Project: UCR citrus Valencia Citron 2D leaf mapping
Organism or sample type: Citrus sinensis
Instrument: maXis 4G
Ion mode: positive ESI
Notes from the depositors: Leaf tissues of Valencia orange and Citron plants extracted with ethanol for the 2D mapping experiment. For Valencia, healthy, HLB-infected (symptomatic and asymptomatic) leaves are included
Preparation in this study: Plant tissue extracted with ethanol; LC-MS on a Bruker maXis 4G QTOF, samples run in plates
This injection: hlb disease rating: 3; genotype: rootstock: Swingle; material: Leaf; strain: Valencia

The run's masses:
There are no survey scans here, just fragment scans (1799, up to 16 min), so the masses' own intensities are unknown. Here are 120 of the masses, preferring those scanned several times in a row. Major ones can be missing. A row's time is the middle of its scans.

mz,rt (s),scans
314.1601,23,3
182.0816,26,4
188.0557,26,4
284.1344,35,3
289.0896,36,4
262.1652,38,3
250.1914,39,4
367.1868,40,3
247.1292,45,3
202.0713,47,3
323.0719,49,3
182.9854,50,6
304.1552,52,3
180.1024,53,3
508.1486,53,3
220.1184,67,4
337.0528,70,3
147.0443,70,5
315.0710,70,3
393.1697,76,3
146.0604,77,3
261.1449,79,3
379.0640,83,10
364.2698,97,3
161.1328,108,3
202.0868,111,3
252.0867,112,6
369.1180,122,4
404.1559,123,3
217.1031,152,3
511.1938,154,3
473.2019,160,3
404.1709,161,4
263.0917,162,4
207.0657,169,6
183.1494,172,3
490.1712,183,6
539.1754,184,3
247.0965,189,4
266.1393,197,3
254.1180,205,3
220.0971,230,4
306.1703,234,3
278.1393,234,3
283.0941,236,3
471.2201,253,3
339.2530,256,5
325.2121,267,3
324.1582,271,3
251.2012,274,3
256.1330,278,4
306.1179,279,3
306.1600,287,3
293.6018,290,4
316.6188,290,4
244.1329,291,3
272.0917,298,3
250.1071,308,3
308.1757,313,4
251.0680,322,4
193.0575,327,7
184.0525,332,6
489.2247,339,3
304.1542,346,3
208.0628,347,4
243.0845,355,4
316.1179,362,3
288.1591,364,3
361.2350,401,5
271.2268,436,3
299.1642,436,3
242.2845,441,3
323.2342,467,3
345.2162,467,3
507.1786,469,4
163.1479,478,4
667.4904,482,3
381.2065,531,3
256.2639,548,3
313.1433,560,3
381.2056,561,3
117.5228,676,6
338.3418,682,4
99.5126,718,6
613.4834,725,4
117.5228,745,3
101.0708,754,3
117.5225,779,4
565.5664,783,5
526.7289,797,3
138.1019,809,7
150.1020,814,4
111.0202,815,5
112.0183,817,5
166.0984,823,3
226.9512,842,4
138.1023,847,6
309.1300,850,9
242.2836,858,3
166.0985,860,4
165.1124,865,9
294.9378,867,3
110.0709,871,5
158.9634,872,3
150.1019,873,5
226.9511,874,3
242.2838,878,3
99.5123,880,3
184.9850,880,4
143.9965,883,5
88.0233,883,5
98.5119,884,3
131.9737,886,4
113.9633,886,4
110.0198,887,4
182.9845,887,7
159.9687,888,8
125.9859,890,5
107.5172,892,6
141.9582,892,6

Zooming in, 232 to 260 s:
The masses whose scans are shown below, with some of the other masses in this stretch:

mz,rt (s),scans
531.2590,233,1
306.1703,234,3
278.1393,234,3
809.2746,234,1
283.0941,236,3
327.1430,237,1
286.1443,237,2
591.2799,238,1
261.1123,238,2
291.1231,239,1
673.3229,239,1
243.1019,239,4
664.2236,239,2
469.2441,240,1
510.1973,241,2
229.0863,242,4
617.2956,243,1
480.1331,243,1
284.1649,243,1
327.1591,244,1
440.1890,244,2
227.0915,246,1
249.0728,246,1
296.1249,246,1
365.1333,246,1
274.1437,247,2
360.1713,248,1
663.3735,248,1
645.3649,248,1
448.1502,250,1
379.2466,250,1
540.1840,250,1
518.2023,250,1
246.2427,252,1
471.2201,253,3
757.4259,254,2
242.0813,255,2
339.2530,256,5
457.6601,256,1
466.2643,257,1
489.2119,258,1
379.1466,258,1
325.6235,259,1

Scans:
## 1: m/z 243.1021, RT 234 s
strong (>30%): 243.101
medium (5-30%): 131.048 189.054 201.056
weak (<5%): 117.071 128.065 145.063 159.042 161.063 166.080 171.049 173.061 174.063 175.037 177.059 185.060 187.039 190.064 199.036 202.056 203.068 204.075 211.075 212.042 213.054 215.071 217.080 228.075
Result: Ion formula C15H15O3+; adduct and structure open.
Assigned peaks:
- 243.101 C15H15O3+ precursor
- 215.071 C13H11O3+ (loss of C2H4)
- 213.054 C13H9O3+ (loss of C2H6)
- 211.075 C14H11O2+ (loss of CH4O)
- 201.056 C12H9O3+ (loss of C3H6)
- 189.054 C11H9O3+ (loss of C4H6)
- 187.039 C11H7O3+ (loss of C4H8)
- 185.060 C12H9O2+ (loss of C3H6O)
- 173.061 C11H9O2+ (loss of C4H6O)
- 131.048 C9H7O+ (loss of C6H8O2)
- 117.071 C9H9+ (loss of C6H6O3)

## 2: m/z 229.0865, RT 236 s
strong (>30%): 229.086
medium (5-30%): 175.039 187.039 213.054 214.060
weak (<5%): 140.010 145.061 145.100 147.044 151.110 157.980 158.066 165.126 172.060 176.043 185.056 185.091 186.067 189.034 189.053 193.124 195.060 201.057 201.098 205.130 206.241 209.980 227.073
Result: Ion formula C14H13O3+; adduct and structure open.
Chance of each structure:
- 2-prop-1-en-2-yl-2,3-dihydrofuro[2,3-g]chromen-6-one, C=C(C)C1Cc2cc3oc(=O)ccc3cc2O1 as [M+H]+ 0.09
- Marmesin, CC(C)(O)C1Cc2cc3ccc(=O)oc3cc2O1 as [M+H-H2O]+ 0.08
- angenomalin, C=C(C)C1Cc2c(ccc3ccc(=O)oc23)O1 as [M+H]+ 0.04
- not listed 0.79
Assigned peaks:
- 229.086 C14H13O3+ precursor
- 213.054 C13H9O3+ (loss of CH4)
- 189.053 C11H9O3+ (loss of C3H4)
- 187.039 C11H7O3+ (loss of C3H6)
- 175.039 C10H7O3+ (loss of C4H6)
- 147.044 C9H7O2+ (loss of C5H6O)

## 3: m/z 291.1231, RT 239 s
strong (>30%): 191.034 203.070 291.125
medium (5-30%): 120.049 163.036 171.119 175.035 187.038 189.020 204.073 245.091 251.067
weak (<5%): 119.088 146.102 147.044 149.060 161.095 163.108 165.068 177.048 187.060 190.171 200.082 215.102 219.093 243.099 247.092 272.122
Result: Ion C16H19O5+, likely [M+H]+ of C16H18O5; structure open. Likely class: Coumarins and derivatives.
Chance of each structure for C16H18O5 [M+H]+:
- CCOC1c2c(ccc3ccc(=O)oc23)OC(C)(C)C1O 0.38
- not listed 0.62
Assigned peaks:
- 291.125 C16H19O5+ precursor
- 203.070 C12H11O3+ (loss of C4H8O2)
- 191.034 C10H7O4+ (loss of C6H12O)
- 187.060 C8H11O5+ (loss of C8H8)
- 187.038 C11H7O3+ (loss of C5H12O2)
- 171.119 C13H15+ (loss of C3H4O5)
- 149.060 C9H9O2+ (loss of C7H10O3)

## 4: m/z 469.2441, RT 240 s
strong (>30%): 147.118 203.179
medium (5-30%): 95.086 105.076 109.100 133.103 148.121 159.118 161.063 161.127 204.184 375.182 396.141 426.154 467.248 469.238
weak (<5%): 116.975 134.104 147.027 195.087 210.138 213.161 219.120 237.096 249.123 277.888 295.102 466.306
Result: Ion formula probably C24H37O9+.
Assigned peaks:
- 375.182 C21H27O6+
- 295.102 C11H19O9+ (loss of C13H18)
- 203.179 C15H23+
- 195.087 C7H15O6+
- 159.118 C12H15+
- 147.118 C11H15+
- 95.086 C7H11+

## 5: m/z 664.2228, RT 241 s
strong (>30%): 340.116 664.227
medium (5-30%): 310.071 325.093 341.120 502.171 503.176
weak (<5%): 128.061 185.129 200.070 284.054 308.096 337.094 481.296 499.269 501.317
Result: Neutral losses: C6H10O5 to 502.171, C12H20O10 to 340.116.

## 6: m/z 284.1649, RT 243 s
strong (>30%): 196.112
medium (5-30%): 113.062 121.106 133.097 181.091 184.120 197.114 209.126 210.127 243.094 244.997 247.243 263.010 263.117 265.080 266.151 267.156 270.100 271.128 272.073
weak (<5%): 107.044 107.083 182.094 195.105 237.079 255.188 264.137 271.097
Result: Ion C18H22NO2+, likely [M+H]+ of C18H21NO2; structure open.
Assigned peaks:
- 210.127 C15H16N+ (loss of C3H6O2)
- 196.112 C14H14N+ (loss of C4H8O2)

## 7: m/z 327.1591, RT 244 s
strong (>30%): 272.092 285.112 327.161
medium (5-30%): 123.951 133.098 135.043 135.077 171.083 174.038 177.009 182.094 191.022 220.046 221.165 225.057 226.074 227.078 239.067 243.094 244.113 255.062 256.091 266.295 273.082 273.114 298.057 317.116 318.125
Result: Ion formula probably C20H23O4+. Some main peaks are unassigned, so the spectrum may be mixed.

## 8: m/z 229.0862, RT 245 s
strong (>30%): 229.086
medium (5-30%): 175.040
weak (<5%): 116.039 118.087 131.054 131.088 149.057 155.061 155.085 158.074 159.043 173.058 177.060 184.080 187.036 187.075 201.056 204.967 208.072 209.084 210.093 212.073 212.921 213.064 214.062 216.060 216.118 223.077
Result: Ion formula C14H13O3+; adduct and structure open.

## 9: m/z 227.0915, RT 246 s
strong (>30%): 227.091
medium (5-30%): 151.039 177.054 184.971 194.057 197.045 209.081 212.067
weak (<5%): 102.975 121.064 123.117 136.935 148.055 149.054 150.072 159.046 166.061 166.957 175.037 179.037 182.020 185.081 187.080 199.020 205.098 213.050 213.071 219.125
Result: Ion C11H15O5+, likely [M+H]+ of C11H14O5; structure open.
Assigned peaks:
- 227.091 C11H15O5+ precursor
- 209.081 C11H13O4+ (loss of H2O)
- 197.045 C9H9O5+ (loss of C2H6)
- 185.081 C9H13O4+ (loss of C2H2O)
- 177.054 C10H9O3+
- 151.039 C8H7O3+ (loss of C3H8O2)
- 121.064 C8H9O+ (loss of C3H6O4)

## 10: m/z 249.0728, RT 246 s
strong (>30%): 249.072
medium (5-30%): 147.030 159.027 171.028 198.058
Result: Appears at about the same time as scan 9, and together they fit one molecule, C11H14O5, as [M+H]+ there and [M+Na]+ here. That would make the ion C11H14NaO5+.
Assigned peaks:
- 249.072 C11H14NaO5+ precursor
- 171.028 C5H8NaO5+ (loss of C6H6)
- 159.027 C4H8NaO5+ (loss of C7H6)
- 147.030 C5H7O5+ (loss of C6H7Na)

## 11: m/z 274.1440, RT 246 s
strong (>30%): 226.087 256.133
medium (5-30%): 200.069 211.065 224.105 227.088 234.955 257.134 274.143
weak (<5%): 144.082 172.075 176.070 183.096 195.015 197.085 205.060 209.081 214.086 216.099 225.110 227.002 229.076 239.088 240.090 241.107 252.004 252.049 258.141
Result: Ion formula C16H20NO3+; adduct and structure open. A better scan would help confirm this.
Assigned peaks:
- 274.143 C16H20NO3+ precursor
- 256.133 C16H18NO2+ (loss of H2O)
- 226.087 C14H12NO2+
- 224.105 C15H14NO+
- 172.075 C11H10NO+ (loss of C5H10O2)

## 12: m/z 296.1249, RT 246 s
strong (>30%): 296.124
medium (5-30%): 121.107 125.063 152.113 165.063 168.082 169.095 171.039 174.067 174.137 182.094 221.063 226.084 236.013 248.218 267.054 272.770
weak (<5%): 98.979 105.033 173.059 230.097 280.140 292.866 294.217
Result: Ion formula C16H19NNaO3+; adduct and structure open. Another ion of the same compound would help confirm this.

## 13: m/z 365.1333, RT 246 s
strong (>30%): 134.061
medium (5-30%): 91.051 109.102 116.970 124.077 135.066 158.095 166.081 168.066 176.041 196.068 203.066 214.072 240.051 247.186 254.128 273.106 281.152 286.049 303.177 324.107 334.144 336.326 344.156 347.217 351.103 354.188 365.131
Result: Small ions: 124.077 C7H10NO+, 109.102 C8H13+. Formula candidates: C17H21N2O7+ 0.20.

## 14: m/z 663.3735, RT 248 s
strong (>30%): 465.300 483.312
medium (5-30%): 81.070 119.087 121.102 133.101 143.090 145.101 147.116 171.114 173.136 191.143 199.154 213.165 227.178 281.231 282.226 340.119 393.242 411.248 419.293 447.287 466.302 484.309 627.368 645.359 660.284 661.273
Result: Ion formula probably C36H55O11+.
Assigned peaks:
- 645.359 C36H53O10+ (loss of H2O)
- 483.312 C30H43O5+ (loss of C6H12O6)
- 465.300 C30H41O4+ (loss of C6H14O7)
- 419.293 C29H39O2+
- 393.242 C26H33O3+
- 227.178 C17H23+
- 213.165 C16H21+
- 191.143 C13H19O+
- 147.116 C11H15+
- 145.101 C11H13+
- 133.101 C10H13+
- 121.102 C9H13+
- 119.087 C9H11+
- 81.070 C6H9+

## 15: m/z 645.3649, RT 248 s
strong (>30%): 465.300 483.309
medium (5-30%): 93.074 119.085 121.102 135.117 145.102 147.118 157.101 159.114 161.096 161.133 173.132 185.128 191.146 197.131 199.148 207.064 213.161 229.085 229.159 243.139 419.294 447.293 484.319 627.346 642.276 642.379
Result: Ion formula probably C36H53O10+. Another ion of the same compound would help confirm this.
Assigned peaks:
- 483.309 C30H43O5+ (loss of C6H10O5)
- 465.300 C30H41O4+ (loss of C6H12O6)
- 419.294 C29H39O2+
- 243.139 C16H19O2+
- 229.159 C16H21O+
- 229.085 C14H13O3+
- 207.064 C11H11O4+
- 199.148 C15H19+
- 197.131 C15H17+
- 173.132 C13H17+
- 161.133 C12H17+
- 161.096 C11H13O+
- 157.101 C12H13+
- 147.118 C11H15+
- 145.102 C11H13+
- 135.117 C10H15+
- 121.102 C9H13+
- 119.085 C9H11+

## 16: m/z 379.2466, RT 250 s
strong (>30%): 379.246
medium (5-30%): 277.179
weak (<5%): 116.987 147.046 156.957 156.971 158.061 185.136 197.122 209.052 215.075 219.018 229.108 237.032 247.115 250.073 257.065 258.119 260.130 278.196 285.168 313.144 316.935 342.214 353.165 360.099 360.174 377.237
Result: Ion formula probably C20H36NaO5+. A better scan would help confirm this.

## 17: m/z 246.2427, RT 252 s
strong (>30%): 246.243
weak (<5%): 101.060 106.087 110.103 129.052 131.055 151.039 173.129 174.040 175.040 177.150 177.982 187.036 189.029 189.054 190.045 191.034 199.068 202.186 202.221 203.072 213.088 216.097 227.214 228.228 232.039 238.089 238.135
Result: Ion formula probably C14H32NO2+.

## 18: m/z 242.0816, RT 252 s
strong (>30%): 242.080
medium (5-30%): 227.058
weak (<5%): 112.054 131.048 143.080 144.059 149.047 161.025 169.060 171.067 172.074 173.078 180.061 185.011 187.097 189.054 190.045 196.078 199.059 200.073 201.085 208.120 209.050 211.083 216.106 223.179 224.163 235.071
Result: Ion formula probably C14H12NO3+.
Assigned peaks:
- 242.080 C14H12NO3+ precursor
- 189.054 C11H9O3+ (loss of C3H3N)
- 161.025 C9H5O3+ (loss of C5H7N)
- 131.048 C9H7O+ (loss of C5H5NO2)

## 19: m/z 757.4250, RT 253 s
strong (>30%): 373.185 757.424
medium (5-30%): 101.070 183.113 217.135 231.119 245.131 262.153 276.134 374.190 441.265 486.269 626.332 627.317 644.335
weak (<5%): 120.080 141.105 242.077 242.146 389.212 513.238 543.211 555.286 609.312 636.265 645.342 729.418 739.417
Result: Ion formula probably C37H57N8O9+.
Chance of each structure for C37H56N8O9 [M+H]+:
- CCC(C)C1NC(=O)C(C)NC(=O)C(CC(C)C)NC(=O)C(CO)NC(=O)C(CCC(N)=O)NC(=O)C(Cc2ccccc2)NC(=O)C2CCCN2C1=O 0.13
- not listed 0.87
Assigned peaks:
- 757.424 C37H57N8O9+ precursor
- 739.417 C37H55N8O8+ (loss of H2O)
- 543.211 C26H31N4O9+
- 276.134 C14H18N3O3+
- 242.146 C6H20N5O5+
- 231.119 C7H15N6O3+
- 217.135 C13H17N2O+
- 183.113 C9H15N2O2+
- 120.080 C8H10N+

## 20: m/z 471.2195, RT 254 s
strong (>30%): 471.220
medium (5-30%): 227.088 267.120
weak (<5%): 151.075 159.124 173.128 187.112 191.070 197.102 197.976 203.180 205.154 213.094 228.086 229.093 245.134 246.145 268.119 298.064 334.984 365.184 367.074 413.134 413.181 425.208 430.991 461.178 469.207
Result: Ion C21H36NaO10+, likely [M+Na]+ of C21H36O10; structure open. A better scan would help confirm this.
Assigned peaks:
- 471.220 C21H36NaO10+ precursor
- 365.184 C16H29O9+ (loss of C5H7NaO)
- 267.120 C12H20NaO5+
- 245.134 C19H17+
- 227.088 C9H16NaO5+
- 203.180 C15H23+
- 197.102 C7H17O6+
- 187.112 C13H15O+
- 151.075 C9H11O2+

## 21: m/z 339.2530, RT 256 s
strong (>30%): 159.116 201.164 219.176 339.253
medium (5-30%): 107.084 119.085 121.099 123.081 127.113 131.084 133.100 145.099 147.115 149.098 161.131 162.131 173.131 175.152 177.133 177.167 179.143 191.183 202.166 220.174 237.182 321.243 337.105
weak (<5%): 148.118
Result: Ion C20H35O4+, likely [M+H]+ of C20H34O4; structure open.
Assigned peaks:
- 339.253 C20H35O4+ precursor
- 321.243 C20H33O3+ (loss of H2O)
- 219.176 C15H23O+ (loss of C5H12O3)
- 179.143 C12H19O+ (loss of C8H16O3)
- 173.131 C13H17+
- 161.131 C12H17+ (loss of C8H18O4)
- 159.116 C12H15+
- 133.100 C10H13+
- 131.084 C10H11+
- 127.113 C8H15O+
- 123.081 C8H11O+
- 119.085 C9H11+
- 107.084 C8H11+

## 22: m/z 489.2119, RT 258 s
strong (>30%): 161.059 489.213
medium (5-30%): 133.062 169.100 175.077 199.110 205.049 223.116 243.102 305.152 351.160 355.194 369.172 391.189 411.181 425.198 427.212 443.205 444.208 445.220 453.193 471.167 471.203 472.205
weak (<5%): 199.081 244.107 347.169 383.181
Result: Ion C26H33O9+, likely [M+H]+ of C26H32O9; structure open.
Assigned peaks:
- 489.213 C26H33O9+ precursor
- 471.203 C26H31O8+ (loss of H2O)
- 453.193 C26H29O7+ (loss of 2 H2O)
- 445.220 C25H33O7+ (loss of CO2)
- 443.205 C25H31O7+ (loss of CH2O2)
- 427.212 C25H31O6+ (loss of CH2O3)
- 425.198 C25H29O6+ (loss of CH2O2 + H2O)
- 411.181 C24H27O6+ (loss of C2H6O3)
- 391.189 C25H27O4+
- 369.172 C22H25O5+ (loss of C4H8O4)
- 351.160 C22H23O4+ (loss of C4H10O5)
- 347.169 C16H27O8+ (loss of C10H6O)
- 305.152 C21H21O2+ (loss of C5H12O7)
- 243.102 C15H15O3+
- 223.116 C9H19O6+
- 205.049 C11H9O4+
- 199.110 C14H15O+
- 199.081 C6H15O7+
- 175.077 C11H11O2+
- 169.100 C13H13+
- 161.059 C10H9O2+

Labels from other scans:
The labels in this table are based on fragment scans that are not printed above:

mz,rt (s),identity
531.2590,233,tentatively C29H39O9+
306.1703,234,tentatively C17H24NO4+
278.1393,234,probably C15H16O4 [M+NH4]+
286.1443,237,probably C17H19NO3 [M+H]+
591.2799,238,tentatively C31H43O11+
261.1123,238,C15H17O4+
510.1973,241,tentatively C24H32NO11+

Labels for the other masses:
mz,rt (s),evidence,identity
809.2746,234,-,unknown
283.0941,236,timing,probably [M+Na]+ of the molecule that gives 278.1393 (C15H16O4)
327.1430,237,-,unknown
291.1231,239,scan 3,probably C16H18O5 [M+H]+
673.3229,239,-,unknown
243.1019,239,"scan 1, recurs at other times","C15H15O3+ (perhaps background, or a peak's tail)"
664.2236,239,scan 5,unknown
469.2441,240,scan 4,tentatively C24H37O9+
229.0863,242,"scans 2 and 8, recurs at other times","C14H13O3+ (perhaps background, or a peak's tail)"
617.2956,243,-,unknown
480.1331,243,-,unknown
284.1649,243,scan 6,probably C18H21NO2 [M+H]+
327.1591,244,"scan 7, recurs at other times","tentatively C20H23O4+ (the spectrum may be mixed) (perhaps background, or a peak's tail)"
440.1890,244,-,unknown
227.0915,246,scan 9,probably C11H14O5 [M+H]+
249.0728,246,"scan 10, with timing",probably [M+Na]+ of the molecule that gives 227.0915 (C11H14O5)
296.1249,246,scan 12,probably C16H19NNaO3+
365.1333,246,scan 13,unknown
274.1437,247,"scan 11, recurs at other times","probably C16H20NO3+ (perhaps background, or a peak's tail)"
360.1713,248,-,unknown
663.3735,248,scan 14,tentatively C36H55O11+
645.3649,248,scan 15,tentatively C36H53O10+
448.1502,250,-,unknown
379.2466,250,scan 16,tentatively C20H36NaO5+
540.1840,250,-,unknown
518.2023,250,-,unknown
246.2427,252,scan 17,tentatively C14H32NO2+
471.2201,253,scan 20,probably C21H36O10 [M+Na]+
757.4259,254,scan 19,tentatively C37H57N8O9+
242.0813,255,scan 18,tentatively C14H12NO3+
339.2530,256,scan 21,probably C20H34O4 [M+H]+
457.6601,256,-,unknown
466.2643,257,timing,probably [M+NH4]+ of the molecule that gives 471.2201 (C21H36O10)
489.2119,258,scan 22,probably C26H32O9 [M+H]+
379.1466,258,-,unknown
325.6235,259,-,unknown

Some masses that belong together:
- At 234 s, 2 masses probably come from one molecule, C15H16O4: 278.1393 [M+NH4]+ and 283.0941 [M+Na]+.
- At 246 s, 2 masses probably come from one molecule, C11H14O5: 227.0915 [M+H]+ and 249.0728 [M+Na]+.
- At 253 s, 2 masses probably come from one molecule, C21H36O10: 471.2201 [M+Na]+ and 466.2643 [M+NH4]+.